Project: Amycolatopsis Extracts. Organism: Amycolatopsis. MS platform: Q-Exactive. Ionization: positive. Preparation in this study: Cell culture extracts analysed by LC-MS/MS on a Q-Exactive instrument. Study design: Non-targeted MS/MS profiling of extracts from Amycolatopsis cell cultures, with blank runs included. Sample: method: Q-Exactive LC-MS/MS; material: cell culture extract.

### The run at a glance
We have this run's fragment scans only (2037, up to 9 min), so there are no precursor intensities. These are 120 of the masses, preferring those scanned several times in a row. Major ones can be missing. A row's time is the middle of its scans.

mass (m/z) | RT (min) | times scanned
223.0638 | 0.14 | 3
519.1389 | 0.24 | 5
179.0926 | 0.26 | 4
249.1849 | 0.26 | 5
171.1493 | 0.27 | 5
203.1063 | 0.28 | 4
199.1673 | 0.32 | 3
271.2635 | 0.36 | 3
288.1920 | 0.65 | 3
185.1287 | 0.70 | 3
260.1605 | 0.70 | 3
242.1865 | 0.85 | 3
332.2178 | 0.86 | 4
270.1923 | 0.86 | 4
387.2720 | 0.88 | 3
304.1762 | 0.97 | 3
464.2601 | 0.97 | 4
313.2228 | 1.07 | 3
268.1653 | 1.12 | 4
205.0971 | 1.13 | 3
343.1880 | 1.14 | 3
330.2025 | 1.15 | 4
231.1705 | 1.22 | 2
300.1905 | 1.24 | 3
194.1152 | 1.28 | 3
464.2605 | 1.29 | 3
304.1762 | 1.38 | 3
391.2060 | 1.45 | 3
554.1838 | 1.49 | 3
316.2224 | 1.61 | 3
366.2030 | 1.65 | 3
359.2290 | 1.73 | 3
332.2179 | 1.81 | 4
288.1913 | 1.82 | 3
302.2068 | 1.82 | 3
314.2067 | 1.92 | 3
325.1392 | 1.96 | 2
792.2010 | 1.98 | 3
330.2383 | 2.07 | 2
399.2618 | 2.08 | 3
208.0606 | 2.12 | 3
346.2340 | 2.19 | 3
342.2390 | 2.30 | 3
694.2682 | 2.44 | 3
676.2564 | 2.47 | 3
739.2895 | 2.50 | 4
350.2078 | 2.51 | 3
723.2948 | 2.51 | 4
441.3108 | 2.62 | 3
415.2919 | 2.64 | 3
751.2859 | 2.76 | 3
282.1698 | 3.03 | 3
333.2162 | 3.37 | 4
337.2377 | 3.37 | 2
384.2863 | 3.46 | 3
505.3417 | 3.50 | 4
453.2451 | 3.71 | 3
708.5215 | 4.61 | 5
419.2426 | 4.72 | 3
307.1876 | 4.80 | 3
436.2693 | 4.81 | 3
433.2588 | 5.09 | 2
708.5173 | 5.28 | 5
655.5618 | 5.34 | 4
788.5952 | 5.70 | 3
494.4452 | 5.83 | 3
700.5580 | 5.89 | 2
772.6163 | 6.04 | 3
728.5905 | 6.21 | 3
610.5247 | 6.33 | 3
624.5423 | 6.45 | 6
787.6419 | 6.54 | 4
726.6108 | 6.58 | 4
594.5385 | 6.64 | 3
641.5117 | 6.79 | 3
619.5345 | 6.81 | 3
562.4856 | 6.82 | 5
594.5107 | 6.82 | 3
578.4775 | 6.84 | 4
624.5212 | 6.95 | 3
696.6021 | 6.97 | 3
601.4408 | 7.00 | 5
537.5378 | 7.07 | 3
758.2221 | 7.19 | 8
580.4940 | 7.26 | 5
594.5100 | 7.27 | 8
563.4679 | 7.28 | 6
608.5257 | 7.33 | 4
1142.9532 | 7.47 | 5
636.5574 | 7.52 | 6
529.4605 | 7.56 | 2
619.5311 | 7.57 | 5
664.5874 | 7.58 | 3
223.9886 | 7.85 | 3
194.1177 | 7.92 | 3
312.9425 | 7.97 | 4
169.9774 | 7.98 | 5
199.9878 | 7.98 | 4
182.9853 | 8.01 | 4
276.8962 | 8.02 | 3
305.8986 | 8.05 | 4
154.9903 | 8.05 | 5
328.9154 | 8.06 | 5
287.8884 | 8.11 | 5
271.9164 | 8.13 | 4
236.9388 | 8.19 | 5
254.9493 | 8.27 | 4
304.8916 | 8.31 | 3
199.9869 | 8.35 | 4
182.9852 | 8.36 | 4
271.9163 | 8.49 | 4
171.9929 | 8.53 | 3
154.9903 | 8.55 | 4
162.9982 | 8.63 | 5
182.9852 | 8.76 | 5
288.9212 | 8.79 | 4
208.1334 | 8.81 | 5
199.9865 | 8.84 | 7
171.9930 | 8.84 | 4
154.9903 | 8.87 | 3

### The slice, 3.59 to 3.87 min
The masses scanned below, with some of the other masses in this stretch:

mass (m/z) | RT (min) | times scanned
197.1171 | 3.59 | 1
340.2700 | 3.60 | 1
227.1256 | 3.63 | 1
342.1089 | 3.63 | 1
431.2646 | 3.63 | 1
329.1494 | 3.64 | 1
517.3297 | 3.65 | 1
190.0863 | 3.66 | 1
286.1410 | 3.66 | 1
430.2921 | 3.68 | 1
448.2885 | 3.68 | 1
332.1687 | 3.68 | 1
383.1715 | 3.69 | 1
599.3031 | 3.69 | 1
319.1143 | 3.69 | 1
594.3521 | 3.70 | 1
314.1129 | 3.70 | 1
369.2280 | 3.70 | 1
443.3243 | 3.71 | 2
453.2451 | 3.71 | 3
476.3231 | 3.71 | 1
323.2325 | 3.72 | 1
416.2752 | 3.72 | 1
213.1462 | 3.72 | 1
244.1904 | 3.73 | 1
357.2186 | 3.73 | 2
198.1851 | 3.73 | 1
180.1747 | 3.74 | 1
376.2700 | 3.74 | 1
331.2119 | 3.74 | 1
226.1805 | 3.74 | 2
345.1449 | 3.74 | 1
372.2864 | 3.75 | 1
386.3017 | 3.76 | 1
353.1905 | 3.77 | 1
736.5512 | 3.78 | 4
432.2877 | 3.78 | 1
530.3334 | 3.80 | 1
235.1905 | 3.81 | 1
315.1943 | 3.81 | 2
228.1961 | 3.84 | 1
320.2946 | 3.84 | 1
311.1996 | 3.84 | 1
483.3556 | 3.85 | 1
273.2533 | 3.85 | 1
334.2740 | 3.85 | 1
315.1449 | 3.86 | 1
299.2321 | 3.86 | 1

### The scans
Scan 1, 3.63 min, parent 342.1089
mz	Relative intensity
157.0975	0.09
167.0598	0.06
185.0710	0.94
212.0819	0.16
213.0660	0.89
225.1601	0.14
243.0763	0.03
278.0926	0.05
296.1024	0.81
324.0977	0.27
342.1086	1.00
C17H16N3O5+; most likely C17H15N3O5 as [M+H]+. No structure assigned. Confidence 0.99. Class: Carboxylic acids and derivatives.
Fragment ions:
342.1086 precursor
324.0977 C17H14N3O4+ loss of H2O
296.1024 C16H14N3O3+ loss of CH2O2
278.0926 C16H12N3O2+ loss of CH2O2 + H2O
213.0660 C12H9N2O2+ loss of C5H7NO3
212.0819 C12H10N3O+ loss of C5H6O4
185.0710 C11H9N2O+ loss of C6H7NO4
167.0598 C11H7N2+ loss of C6H9NO5
Structure candidates for C17H15N3O5 [M+H]+, most likely first:
O=C(O)CCC(NC(=O)c1nccc2c1[nH]c1ccccc12)C(=O)O (in silico) 0.14
O=C(O)CCC(NC(=O)c1cc2c(cn1)[nH]c1ccccc12)C(=O)O (in silico) 0.09
something else 0.77

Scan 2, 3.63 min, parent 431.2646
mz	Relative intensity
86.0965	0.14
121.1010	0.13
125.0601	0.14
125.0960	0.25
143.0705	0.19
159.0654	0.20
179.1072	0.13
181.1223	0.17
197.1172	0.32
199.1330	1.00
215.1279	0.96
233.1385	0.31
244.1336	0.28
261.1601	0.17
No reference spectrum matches. No confident formula. Fragments with one fitting formula: 159.0654 C7H11O4+, 143.0705 C7H11O3+, 125.0960 C8H13O+, 125.0601 C7H9O2+, 121.1010 C9H13+, 86.0965 C5H12N+.

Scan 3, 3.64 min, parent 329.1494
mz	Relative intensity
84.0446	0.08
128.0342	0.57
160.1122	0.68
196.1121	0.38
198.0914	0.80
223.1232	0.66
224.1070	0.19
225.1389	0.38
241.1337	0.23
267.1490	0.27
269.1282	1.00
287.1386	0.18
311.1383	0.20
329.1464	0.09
C18H21N2O4+; most likely C18H20N2O4 as [M+H]+. No structure assigned. Confidence 0.84.
Fragment ions:
329.1464 precursor
311.1383 C18H19N2O3+ loss of H2O
287.1386 C16H19N2O3+ loss of C2H2O
269.1282 C16H17N2O2+ loss of C2H4O2
267.1490 C17H19N2O+ loss of CH2O3
241.1337 C15H17N2O+ loss of C3H4O3
225.1389 C15H17N2+ loss of C3H4O4
224.1070 C15H14NO+ loss of C3H7NO3
223.1232 C15H15N2+ loss of C3H6O4
198.0914 C13H12NO+ loss of C5H9NO3
196.1121 C14H14N+ loss of C4H7NO4
160.1122 C11H14N+ loss of C7H7NO4
128.0342 C5H6NO3+
84.0446 C4H6NO+

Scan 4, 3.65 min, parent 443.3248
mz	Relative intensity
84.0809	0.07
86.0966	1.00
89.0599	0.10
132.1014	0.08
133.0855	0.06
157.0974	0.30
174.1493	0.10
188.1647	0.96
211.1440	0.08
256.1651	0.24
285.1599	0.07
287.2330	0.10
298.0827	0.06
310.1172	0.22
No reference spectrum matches. No confident formula. Fragments with one fitting formula: 174.1493 C9H20NO2+, 157.0974 C7H13N2O2+, 89.0599 C4H9O2+, 86.0966 C5H12N+, 84.0809 C5H10N+.

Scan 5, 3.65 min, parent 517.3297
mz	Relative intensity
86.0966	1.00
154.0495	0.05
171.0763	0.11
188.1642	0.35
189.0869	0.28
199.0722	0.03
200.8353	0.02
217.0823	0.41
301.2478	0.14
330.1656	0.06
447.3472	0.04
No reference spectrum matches. Ranked ion formulas (unconfirmed): C26H49N2O6S+ 0.18. Fragments with one fitting formula: 171.0763 C7H11N2O3+, 86.0966 C5H12N+.

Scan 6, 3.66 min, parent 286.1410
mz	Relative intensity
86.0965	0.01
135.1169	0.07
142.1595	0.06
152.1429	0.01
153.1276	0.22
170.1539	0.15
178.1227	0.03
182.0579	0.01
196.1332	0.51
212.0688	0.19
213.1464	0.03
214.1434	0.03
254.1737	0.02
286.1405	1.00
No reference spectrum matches. No confident formula. Fragments with one fitting formula: 153.1276 C10H17O+, 142.1595 C9H20N+, 135.1169 C10H15+.

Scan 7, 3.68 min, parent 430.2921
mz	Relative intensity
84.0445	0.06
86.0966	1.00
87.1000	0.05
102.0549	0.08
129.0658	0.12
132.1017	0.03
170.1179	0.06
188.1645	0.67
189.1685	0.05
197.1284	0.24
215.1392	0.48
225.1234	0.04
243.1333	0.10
C21H40N3O6+; most likely C21H39N3O6 as [M+H]+. No structure assigned. Confidence 0.96. Class: Polypeptides.
Fragment ions:
243.1333 C11H19N2O4+ loss of C10H21NO2
215.1392 C10H19N2O3+
197.1284 C10H17N2O2+
188.1645 C10H22NO2+
170.1179 C9H16NO2+
129.0658 C5H9N2O2+
102.0549 C4H8NO2+
86.0966 C5H12N+
84.0445 C4H6NO+

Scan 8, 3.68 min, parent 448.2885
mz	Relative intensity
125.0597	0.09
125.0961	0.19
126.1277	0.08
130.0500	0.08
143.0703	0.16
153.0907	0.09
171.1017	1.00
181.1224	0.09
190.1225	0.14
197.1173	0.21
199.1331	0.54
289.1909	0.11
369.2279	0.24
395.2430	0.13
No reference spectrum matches. Ranked ion formulas (unconfirmed): C22H42NO8+ 0.17. Fragments with one fitting formula: 171.1017 C9H15O3+, 143.0703 C7H11O3+, 130.0500 C5H8NO3+, 126.1277 C8H16N+, 125.0961 C8H13O+, 125.0597 C7H9O2+.

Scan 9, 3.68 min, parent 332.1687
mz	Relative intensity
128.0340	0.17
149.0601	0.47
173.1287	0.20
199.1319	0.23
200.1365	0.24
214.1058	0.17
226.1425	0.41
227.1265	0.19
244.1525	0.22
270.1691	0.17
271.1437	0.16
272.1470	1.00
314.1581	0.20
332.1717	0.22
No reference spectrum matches. Ranked ion formulas (unconfirmed): C13H27NNaO7+ 0.12. Losses from the precursor: H2O to 314.1581, C2H4O2 to 272.1470. Fragments with one fitting formula: 173.1287 C8H17N2O2+, 128.0340 C5H6NO3+.

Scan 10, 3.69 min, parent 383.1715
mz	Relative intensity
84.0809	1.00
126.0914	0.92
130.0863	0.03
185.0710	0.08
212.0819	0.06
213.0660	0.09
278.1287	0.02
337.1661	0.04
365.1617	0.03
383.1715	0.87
C20H23N4O4+; most likely C20H22N4O4 as [M+H]+. No structure assigned. A better scan would help confirm this. Confidence 0.90.
Fragment ions:
383.1715 precursor
213.0660 C12H9N2O2+ loss of C8H14N2O2
212.0819 C12H10N3O+ loss of C8H13NO3
185.0710 C11H9N2O+ loss of C9H14N2O3
126.0914 C7H12NO+
84.0809 C5H10N+

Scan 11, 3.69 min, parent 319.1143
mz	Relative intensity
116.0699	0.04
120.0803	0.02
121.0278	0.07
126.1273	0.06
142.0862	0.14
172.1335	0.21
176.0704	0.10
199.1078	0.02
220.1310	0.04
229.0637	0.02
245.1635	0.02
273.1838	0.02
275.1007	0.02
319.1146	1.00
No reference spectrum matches. Ranked ion formulas (unconfirmed): C12H19N2O8+ 0.27; C13H23N2O3S2+ 0.10. Fragments with one fitting formula: 142.0862 C7H12NO2+, 126.1273 C8H16N+, 120.0803 C8H10N+.

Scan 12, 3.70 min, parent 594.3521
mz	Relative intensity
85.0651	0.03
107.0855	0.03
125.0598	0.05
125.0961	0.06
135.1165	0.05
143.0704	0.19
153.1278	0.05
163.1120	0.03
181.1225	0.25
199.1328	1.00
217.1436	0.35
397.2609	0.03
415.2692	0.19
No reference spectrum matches. Ranked ion formulas (unconfirmed): C30H54NNaO7P+ 0.08. Fragments with one fitting formula: 143.0704 C7H11O3+, 125.0961 C8H13O+.

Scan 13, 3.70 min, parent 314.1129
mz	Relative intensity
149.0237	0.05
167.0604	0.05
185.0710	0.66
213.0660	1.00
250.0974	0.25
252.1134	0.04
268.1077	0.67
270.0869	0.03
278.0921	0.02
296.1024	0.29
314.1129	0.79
Tentatively CC(O)C(NC(=O)c1cc2c(cn1)[nH]c1ccccc12)C(=O)O (C16H15N3O4, [M+H]+). Confidence 0.65.
Fragment ions:
314.1129 precursor
296.1024 C16H14N3O3+ loss of H2O
268.1077 C15H14N3O2+ loss of CH2O2
252.1134 C15H14N3O+ loss of CH2O3
250.0974 C15H12N3O+ loss of CH2O2 + H2O
213.0660 C12H9N2O2+ loss of C4H7NO2
185.0710 C11H9N2O+ loss of C5H7NO3
167.0604 C11H7N2+ loss of C5H9NO4
149.0237 C8H5O3+ loss of C8H11N3O
Structure candidates for C16H15N3O4 [M+H]+, most likely first:
CC(O)C(NC(=O)c1cc2c(cn1)[nH]c1ccccc12)C(=O)O 0.65
something else 0.35

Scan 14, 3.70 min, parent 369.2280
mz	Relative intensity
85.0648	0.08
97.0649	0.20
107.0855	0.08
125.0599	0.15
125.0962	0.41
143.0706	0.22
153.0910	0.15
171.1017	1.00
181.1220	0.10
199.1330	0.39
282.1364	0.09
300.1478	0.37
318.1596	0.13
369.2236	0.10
Tentative composition C20H33O6+. Confidence 0.77.
Fragment ions:
369.2236 precursor
199.1330 C11H19O3+ loss of C9H14O3
181.1220 C11H17O2+ loss of C9H16O4
171.1017 C9H15O3+ loss of C11H18O3
153.0910 C9H13O2+
143.0706 C7H11O3+
125.0962 C8H13O+
125.0599 C7H9O2+
107.0855 C8H11+
97.0649 C6H9O+
85.0648 C5H9O+

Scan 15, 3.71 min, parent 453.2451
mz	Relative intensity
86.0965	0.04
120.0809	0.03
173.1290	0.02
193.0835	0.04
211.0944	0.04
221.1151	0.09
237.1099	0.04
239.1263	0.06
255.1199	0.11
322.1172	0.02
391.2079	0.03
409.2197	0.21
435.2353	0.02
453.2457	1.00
C21H34FN6O2S+ fits the precursor's mass; [M+H]+ of C21H33FN6O2S. Structure not assigned.
Fragment ions:
453.2457 precursor
435.2353 C21H32FN6OS+ loss of H2O
391.2079 C19H28FN6S+ loss of C2H6O2
255.1199 C17H19S+ loss of C4H15FN6O2
193.0835 C7H9N6O+
173.1290 C8H17N2O2+
120.0809 C8H10N+
86.0965 C5H12N+

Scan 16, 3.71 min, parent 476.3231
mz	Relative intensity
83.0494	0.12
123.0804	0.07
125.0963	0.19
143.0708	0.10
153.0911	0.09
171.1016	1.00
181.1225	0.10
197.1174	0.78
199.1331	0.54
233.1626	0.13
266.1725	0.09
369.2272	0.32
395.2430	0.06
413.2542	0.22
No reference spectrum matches. Ranked ion formulas (unconfirmed): C24H46NO8+ 0.49. Fragments with one fitting formula: 171.1016 C9H15O3+, 143.0708 C7H11O3+, 125.0963 C8H13O+, 123.0804 C8H11O+, 83.0494 C5H7O+.

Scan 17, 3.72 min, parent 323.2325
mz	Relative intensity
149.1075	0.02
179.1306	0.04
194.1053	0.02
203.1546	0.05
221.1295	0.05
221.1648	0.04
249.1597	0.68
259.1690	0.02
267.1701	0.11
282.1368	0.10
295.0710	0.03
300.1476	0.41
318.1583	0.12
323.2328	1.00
Tentative composition C18H31N2O3+. Confidence 0.64.
Fragment ions:
323.2328 precursor
267.1701 C14H23N2O3+ loss of C4H8
249.1597 C14H21N2O2+ loss of C4H10O
221.1648 C13H21N2O+ loss of C5H10O2
221.1295 C12H17N2O2+ loss of C6H14O
203.1546 C13H19N2+ loss of C5H12O3

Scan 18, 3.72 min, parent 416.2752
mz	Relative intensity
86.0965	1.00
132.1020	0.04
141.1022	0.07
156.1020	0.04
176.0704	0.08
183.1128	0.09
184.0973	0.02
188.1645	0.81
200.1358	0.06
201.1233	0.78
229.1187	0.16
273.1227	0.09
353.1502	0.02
C20H38N3O6+; most likely C20H37N3O6 as [M+H]+. No structure assigned. Confidence 0.98. Class: Polypeptides.
Fragment ions:
229.1187 C10H17N2O4+ loss of C10H21NO2
201.1233 C9H17N2O3+
188.1645 C10H22NO2+
183.1128 C9H15N2O2+
176.0704 C10H10NO2+
156.1020 C8H14NO2+
141.1022 C7H13N2O+
132.1020 C6H14NO2+
86.0965 C5H12N+

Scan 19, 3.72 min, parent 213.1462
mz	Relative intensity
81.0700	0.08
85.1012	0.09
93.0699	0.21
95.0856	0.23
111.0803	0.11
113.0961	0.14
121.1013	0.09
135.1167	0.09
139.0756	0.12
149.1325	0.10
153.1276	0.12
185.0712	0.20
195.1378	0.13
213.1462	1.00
C10H22NaO3+; most likely C10H22O3 as [M+Na]+. No structure assigned. Another ion of the same compound would help confirm this. Confidence 0.89.
Fragment ions:
213.1462 precursor
153.1276 C10H17O+
135.1167 C10H15+
121.1013 C9H13+
113.0961 C7H13O+
111.0803 C7H11O+
95.0856 C7H11+
93.0699 C7H9+
85.1012 C6H13+ loss of C4H9NaO3
81.0700 C6H9+

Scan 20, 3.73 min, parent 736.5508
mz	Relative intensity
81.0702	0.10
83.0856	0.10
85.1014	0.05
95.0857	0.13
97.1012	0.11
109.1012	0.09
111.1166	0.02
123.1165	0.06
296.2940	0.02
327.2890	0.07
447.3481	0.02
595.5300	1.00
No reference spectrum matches. Ranked ion formulas (unconfirmed): C39H79NO9P+ 0.57; C46H74NO6+ 0.41. The first would be C39H78NO9P as [M+H]+. Assuming C39H79NO9P+: fragments: 595.5300 C37H71O5+, 327.2890 C20H39O3+, 123.1165 C9H15+, 109.1012 C8H13+, 97.1012 C7H13+, 95.0857 C7H11+, 85.1014 C6H13+, 83.0856 C6H11+, 81.0702 C6H9+. Losses from the precursor: C2H8NO4P to 595.5300.

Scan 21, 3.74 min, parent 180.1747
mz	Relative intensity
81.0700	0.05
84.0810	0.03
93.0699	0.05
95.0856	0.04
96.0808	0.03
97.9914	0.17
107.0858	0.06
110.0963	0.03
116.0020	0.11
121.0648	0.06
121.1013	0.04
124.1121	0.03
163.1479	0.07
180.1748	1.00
C12H22N+; most likely C12H21N as [M+H]+. No structure assigned. A better scan would help confirm this. Confidence 0.73.
Fragment ions:
180.1748 precursor
163.1479 C12H19+ loss of NH3
124.1121 C8H14N+ loss of C4H8
121.1013 C9H13+ loss of C3H9N
110.0963 C7H12N+ loss of C5H10
107.0858 C8H11+ loss of C4H11N
96.0808 C6H10N+ loss of C6H12
95.0856 C7H11+ loss of C5H11N
93.0699 C7H9+ loss of C5H13N
84.0810 C5H10N+ loss of C7H12
81.0700 C6H9+ loss of C6H13N

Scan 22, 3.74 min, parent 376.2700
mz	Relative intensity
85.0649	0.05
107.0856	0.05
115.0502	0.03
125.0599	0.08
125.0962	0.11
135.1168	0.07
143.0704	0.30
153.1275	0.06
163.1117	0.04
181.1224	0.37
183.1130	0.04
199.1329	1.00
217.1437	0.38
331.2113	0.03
C19H38NO6+; most likely C19H34O6 as [M+NH4]+. No structure assigned. Confidence 0.99.
Fragment ions:
217.1437 C11H21O4+ loss of C8H17NO2
199.1329 C11H19O3+ loss of C8H19NO3
181.1224 C11H17O2+
163.1117 C11H15O+
153.1275 C10H17O+
143.0704 C7H11O3+
135.1168 C10H15+
125.0962 C8H13O+
125.0599 C7H9O2+
107.0856 C8H11+
85.0649 C5H9O+

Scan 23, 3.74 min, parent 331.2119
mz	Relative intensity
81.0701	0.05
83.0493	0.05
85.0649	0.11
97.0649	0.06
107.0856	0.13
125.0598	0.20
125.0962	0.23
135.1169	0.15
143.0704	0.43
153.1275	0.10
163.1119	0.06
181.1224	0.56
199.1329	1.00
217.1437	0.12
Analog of Bonactin (CCC(O)CC1CCC(C(C)C(=O)OC(C)CC2CCC(C(C)C(=O)O)O2)O1); mass difference -70.0419, -C4H6O. (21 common, 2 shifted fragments) So [M+H]+ of C17H30O6. The link is tentative.
Fragment ions:
217.1437 C11H21O4+ loss of C6H10O2
199.1329 C11H19O3+ loss of C6H12O3
181.1224 C11H17O2+ loss of C6H14O4
163.1119 C11H15O+
153.1275 C10H17O+ loss of C7H14O5
143.0704 C7H11O3+ loss of C10H20O3
135.1169 C10H15+ loss of C7H16O6
125.0962 C8H13O+
125.0598 C7H9O2+
107.0856 C8H11+
97.0649 C6H9O+
85.0649 C5H9O+
83.0493 C5H7O+
81.0701 C6H9+

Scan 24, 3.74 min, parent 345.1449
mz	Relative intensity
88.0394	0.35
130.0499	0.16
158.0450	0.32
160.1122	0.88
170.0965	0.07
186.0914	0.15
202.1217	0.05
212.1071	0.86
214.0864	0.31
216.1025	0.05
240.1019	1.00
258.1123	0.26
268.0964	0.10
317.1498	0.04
C18H21N2O5+; most likely C18H20N2O5 as [M+H]+. No structure assigned. Confidence 0.83.
Fragment ions:
317.1498 C17H21N2O4+ loss of CO
268.0964 C16H14NO3+ loss of C2H7NO2
258.1123 C15H16NO3+ loss of C3H5NO2
240.1019 C15H14NO2+ loss of C3H7NO3
216.1025 C13H14NO2+ loss of C5H7NO3
214.0864 C13H12NO2+ loss of C5H9NO3
212.1071 C14H14NO+ loss of C4H7NO4
186.0914 C12H12NO+ loss of C6H9NO4
170.0965 C12H12N+ loss of C6H9NO5
160.1122 C11H14N+ loss of C7H7NO5
158.0450 C6H8NO4+ loss of C12H13NO
130.0499 C5H8NO3+
88.0394 C3H6NO2+

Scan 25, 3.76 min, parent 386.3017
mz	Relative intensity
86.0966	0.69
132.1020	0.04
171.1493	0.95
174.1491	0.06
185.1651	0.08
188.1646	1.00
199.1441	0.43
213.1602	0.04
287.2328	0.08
C20H40N3O4+; most likely C20H39N3O4 as [M+H]+. No structure assigned. Confidence 0.99. Class: Polypeptides.
Fragment ions:
287.2328 C15H31N2O3+ loss of C5H9NO
199.1441 C10H19N2O2+ loss of C10H21NO2
188.1646 C10H22NO2+ loss of C10H18N2O2
185.1651 C10H21N2O+
174.1491 C9H20NO2+
171.1493 C9H19N2O+
86.0966 C5H12N+

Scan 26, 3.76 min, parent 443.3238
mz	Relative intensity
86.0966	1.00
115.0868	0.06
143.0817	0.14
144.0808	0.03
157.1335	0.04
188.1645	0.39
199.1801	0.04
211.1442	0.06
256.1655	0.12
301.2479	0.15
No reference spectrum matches. Ranked ion formulas (unconfirmed): C22H43N4O5+ 0.34. Fragments with one fitting formula: 143.0817 C6H11N2O2+, 115.0868 C5H11N2O+, 86.0966 C5H12N+.

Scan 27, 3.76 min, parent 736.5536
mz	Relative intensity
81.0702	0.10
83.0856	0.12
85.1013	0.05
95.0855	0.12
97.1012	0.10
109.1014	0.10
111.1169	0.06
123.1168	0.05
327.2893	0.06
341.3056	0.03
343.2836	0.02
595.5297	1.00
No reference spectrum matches. Ranked ion formulas (unconfirmed): C46H74NO6+ 0.10. Fragments with one fitting formula: 111.1169 C8H15+, 109.1014 C8H13+, 97.1012 C7H13+, 95.0855 C7H11+, 83.0856 C6H11+, 81.0702 C6H9+.

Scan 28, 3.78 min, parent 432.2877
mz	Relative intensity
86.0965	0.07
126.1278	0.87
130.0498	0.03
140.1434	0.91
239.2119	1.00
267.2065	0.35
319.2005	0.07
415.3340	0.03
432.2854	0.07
C24H38N3O4+; most likely C24H37N3O4 as [M+H]+. No structure assigned. Confidence 0.71. Class: Carboxylic acids and derivatives.
Fragment ions:
432.2854 precursor
319.2005 C18H27N2O3+ loss of C6H11NO
267.2065 C15H27N2O2+ loss of C9H11NO2
239.2119 C14H27N2O+ loss of C10H11NO3
140.1434 C9H18N+
126.1278 C8H16N+
86.0965 C5H12N+
Structure candidates for C24H37N3O4 [M+H]+, most likely first:
CC(C)CC1NC(C(C)C)N(C(C(=O)NC(Cc2ccccc2)C(=O)O)C(C)C)C1=O (in silico) 0.11
something else 0.89

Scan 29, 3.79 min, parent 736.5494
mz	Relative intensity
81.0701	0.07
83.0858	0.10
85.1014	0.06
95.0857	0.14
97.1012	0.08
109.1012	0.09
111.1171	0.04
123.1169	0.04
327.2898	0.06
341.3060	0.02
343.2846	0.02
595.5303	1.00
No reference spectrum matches. Ranked ion formulas (unconfirmed): C39H79NO9P+ 0.76. The first would be C39H78NO9P as [M+H]+. Assuming C39H79NO9P+: peaks explained: 595.5303 C37H71O5+, 327.2898 C20H39O3+, 111.1171 C8H15+, 109.1012 C8H13+, 97.1012 C7H13+, 95.0857 C7H11+, 85.1014 C6H13+, 83.0858 C6H11+, 81.0701 C6H9+. Losses from the precursor: C2H8NO4P to 595.5303.

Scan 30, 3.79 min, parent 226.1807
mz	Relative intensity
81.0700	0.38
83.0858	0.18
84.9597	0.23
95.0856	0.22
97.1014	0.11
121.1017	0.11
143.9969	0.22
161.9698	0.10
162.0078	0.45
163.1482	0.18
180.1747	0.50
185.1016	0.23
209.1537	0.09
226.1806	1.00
Tentative composition C13H24NO2+. Confidence 0.80.
Fragment ions:
226.1806 precursor
209.1537 C13H21O2+ loss of NH3
180.1747 C12H22N+ loss of CH2O2
163.1482 C12H19+ loss of CH5NO2
121.1017 C9H13+ loss of C4H11NO2
97.1014 C7H13+ loss of C6H11NO2
95.0856 C7H11+ loss of C6H13NO2
83.0858 C6H11+ loss of C7H13NO2
81.0700 C6H9+ loss of C7H15NO2

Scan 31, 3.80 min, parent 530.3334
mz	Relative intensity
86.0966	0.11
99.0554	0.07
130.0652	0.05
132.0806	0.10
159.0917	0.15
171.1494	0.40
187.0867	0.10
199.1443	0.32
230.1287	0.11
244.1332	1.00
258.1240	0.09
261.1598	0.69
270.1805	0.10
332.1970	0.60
Tentative composition C28H44N5O5+. Confidence 0.52.
Fragment ions:
332.1970 C18H26N3O3+ loss of C10H18N2O2
270.1805 C13H24N3O3+
261.1598 C15H21N2O2+
258.1240 C14H16N3O2+
244.1332 C15H18NO2+
230.1287 C13H16N3O+
199.1443 C10H19N2O2+
187.0867 C11H11N2O+
171.1494 C9H19N2O+
159.0917 C10H11N2+
132.0806 C9H10N+
130.0652 C9H8N+
99.0554 C4H7N2O+
86.0966 C5H12N+

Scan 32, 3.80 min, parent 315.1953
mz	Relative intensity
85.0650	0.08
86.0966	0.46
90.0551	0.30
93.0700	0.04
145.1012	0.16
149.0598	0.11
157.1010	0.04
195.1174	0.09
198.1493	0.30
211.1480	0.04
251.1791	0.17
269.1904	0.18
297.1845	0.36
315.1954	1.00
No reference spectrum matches. No confident formula. Losses from the precursor: H2O to 297.1845, CH2O2 to 269.1904, CH2O2 + H2O to 251.1791. Fragments with one fitting formula: 157.1010 C12H13+, 145.1012 C11H13+, 93.0700 C7H9+, 90.0551 C3H8NO2+, 86.0966 C5H12N+, 85.0650 C5H9O+.

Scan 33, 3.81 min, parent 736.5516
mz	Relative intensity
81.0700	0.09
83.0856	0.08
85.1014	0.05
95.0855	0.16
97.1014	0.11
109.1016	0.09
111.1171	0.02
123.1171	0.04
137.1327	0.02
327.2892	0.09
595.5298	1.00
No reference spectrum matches. Ranked ion formulas (unconfirmed): C46H74NO6+ 0.62. The first would be C46H70O6 as [M+NH4]+. Assuming C46H74NO6+: assigned ions: 327.2892 C20H39O3+, 123.1171 C9H15+, 109.1016 C8H13+, 97.1014 C7H13+, 95.0855 C7H11+, 85.1014 C6H13+, 83.0856 C6H11+, 81.0700 C6H9+.

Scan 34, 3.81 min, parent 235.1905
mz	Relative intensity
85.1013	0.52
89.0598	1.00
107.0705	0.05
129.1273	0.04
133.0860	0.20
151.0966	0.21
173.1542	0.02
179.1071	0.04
Tentatively 2-[2-(2-hexoxyethoxy)ethoxy]ethanol, CCCCCCOCCOCCOCCO (C12H26O4, [M+H]+). Confidence 0.55. Class: Organooxygen compounds.
Fragment ions:
151.0966 C6H15O4+ loss of C6H12
133.0860 C6H13O3+ loss of C6H14O
107.0705 C4H11O3+ loss of C8H16O
89.0598 C4H9O2+ loss of C8H18O2
85.1013 C6H13+ loss of C6H14O4
Structure candidates for C12H26O4 [M+H]+, most likely first:
2-[2-(2-hexoxyethoxy)ethoxy]ethanol, CCCCCCOCCOCCOCCO 0.55
2-[2-[2-(4-methylpentoxy)ethoxy]ethoxy]ethanol, CC(C)CCCOCCOCCOCCO 0.11
CCC(C)CCOCCOCCOCCO (in silico) 0.03
something else 0.31

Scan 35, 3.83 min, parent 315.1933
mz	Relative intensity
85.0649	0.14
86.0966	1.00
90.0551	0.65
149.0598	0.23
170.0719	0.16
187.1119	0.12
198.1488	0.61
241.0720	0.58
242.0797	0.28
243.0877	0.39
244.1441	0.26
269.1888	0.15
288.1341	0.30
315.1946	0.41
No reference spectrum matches. No confident formula. Losses from the precursor: CH2O2 to 269.1888. Fragments with one fitting formula: 90.0551 C3H8NO2+, 86.0966 C5H12N+, 85.0649 C5H9O+.

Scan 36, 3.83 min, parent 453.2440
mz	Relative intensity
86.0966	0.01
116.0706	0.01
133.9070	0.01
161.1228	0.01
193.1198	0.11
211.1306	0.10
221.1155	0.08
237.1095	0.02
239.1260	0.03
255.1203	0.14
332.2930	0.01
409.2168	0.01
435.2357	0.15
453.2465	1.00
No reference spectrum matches. No confident formula. Fragments with one fitting formula: 116.0706 C5H10NO2+, 86.0966 C5H12N+.

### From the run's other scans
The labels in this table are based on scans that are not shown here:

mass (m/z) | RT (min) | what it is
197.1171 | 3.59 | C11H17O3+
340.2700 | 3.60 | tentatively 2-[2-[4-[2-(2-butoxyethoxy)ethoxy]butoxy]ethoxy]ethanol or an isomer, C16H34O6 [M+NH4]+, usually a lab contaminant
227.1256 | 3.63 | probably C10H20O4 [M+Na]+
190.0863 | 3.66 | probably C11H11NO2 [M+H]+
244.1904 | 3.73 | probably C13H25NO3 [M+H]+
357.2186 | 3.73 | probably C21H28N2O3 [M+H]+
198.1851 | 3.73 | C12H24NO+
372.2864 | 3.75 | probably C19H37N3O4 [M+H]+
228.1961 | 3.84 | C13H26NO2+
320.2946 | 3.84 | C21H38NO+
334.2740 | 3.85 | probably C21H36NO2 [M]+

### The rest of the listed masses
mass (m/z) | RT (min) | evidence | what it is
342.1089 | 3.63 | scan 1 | probably C17H15N3O5 [M+H]+
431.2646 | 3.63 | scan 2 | not assigned
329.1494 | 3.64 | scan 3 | probably C18H20N2O4 [M+H]+
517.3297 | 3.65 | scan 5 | not assigned
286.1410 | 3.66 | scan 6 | not assigned
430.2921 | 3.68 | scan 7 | probably C21H39N3O6 [M+H]+
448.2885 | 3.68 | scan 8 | not assigned
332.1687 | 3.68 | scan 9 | not assigned
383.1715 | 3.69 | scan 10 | probably C20H22N4O4 [M+H]+
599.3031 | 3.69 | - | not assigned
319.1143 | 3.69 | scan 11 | not assigned
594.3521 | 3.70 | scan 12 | not assigned
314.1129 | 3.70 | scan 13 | tentatively CC(O)C(NC(=O)c1cc2c(cn1)[nH]c1ccccc12)C(=O)O, C16H15N3O4 [M+H]+
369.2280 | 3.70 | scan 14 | tentatively C20H33O6+
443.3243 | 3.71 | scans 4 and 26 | not assigned
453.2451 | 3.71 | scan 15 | probably C21H33FN6O2S [M+H]+
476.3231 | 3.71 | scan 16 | not assigned
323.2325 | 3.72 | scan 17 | tentatively C18H31N2O3+
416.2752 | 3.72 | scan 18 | probably C20H37N3O6 [M+H]+
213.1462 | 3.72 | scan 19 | probably C10H22O3 [M+Na]+
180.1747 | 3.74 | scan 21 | probably C12H21N [M+H]+
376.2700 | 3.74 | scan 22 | probably C19H34O6 [M+NH4]+
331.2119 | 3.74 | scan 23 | probably C17H30O6 [M+H]+
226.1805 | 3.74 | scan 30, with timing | probably [M+H-H2O]+ of the molecule that gives 244.1904 (C13H25NO3)
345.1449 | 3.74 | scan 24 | probably C18H20N2O5 [M+H]+
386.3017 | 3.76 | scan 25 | probably C20H39N3O4 [M+H]+
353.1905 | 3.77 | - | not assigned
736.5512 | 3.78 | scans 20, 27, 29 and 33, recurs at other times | not assigned (perhaps background, or a peak's tail)
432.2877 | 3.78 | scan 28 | probably C24H37N3O4 [M+H]+
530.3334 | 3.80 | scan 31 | tentatively C28H44N5O5+
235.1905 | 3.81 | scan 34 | tentatively 2-[2-(2-hexoxyethoxy)ethoxy]ethanol, C12H26O4 [M+H]+, usually a lab contaminant
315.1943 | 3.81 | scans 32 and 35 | not assigned
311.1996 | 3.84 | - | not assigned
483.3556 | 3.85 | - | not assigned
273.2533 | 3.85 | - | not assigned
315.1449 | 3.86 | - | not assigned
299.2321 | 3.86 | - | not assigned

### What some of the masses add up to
- At 3.73 min, 2 masses probably come from one molecule, C13H25NO3: 244.1904 [M+H]+ and 226.1805 [M+H-H2O]+.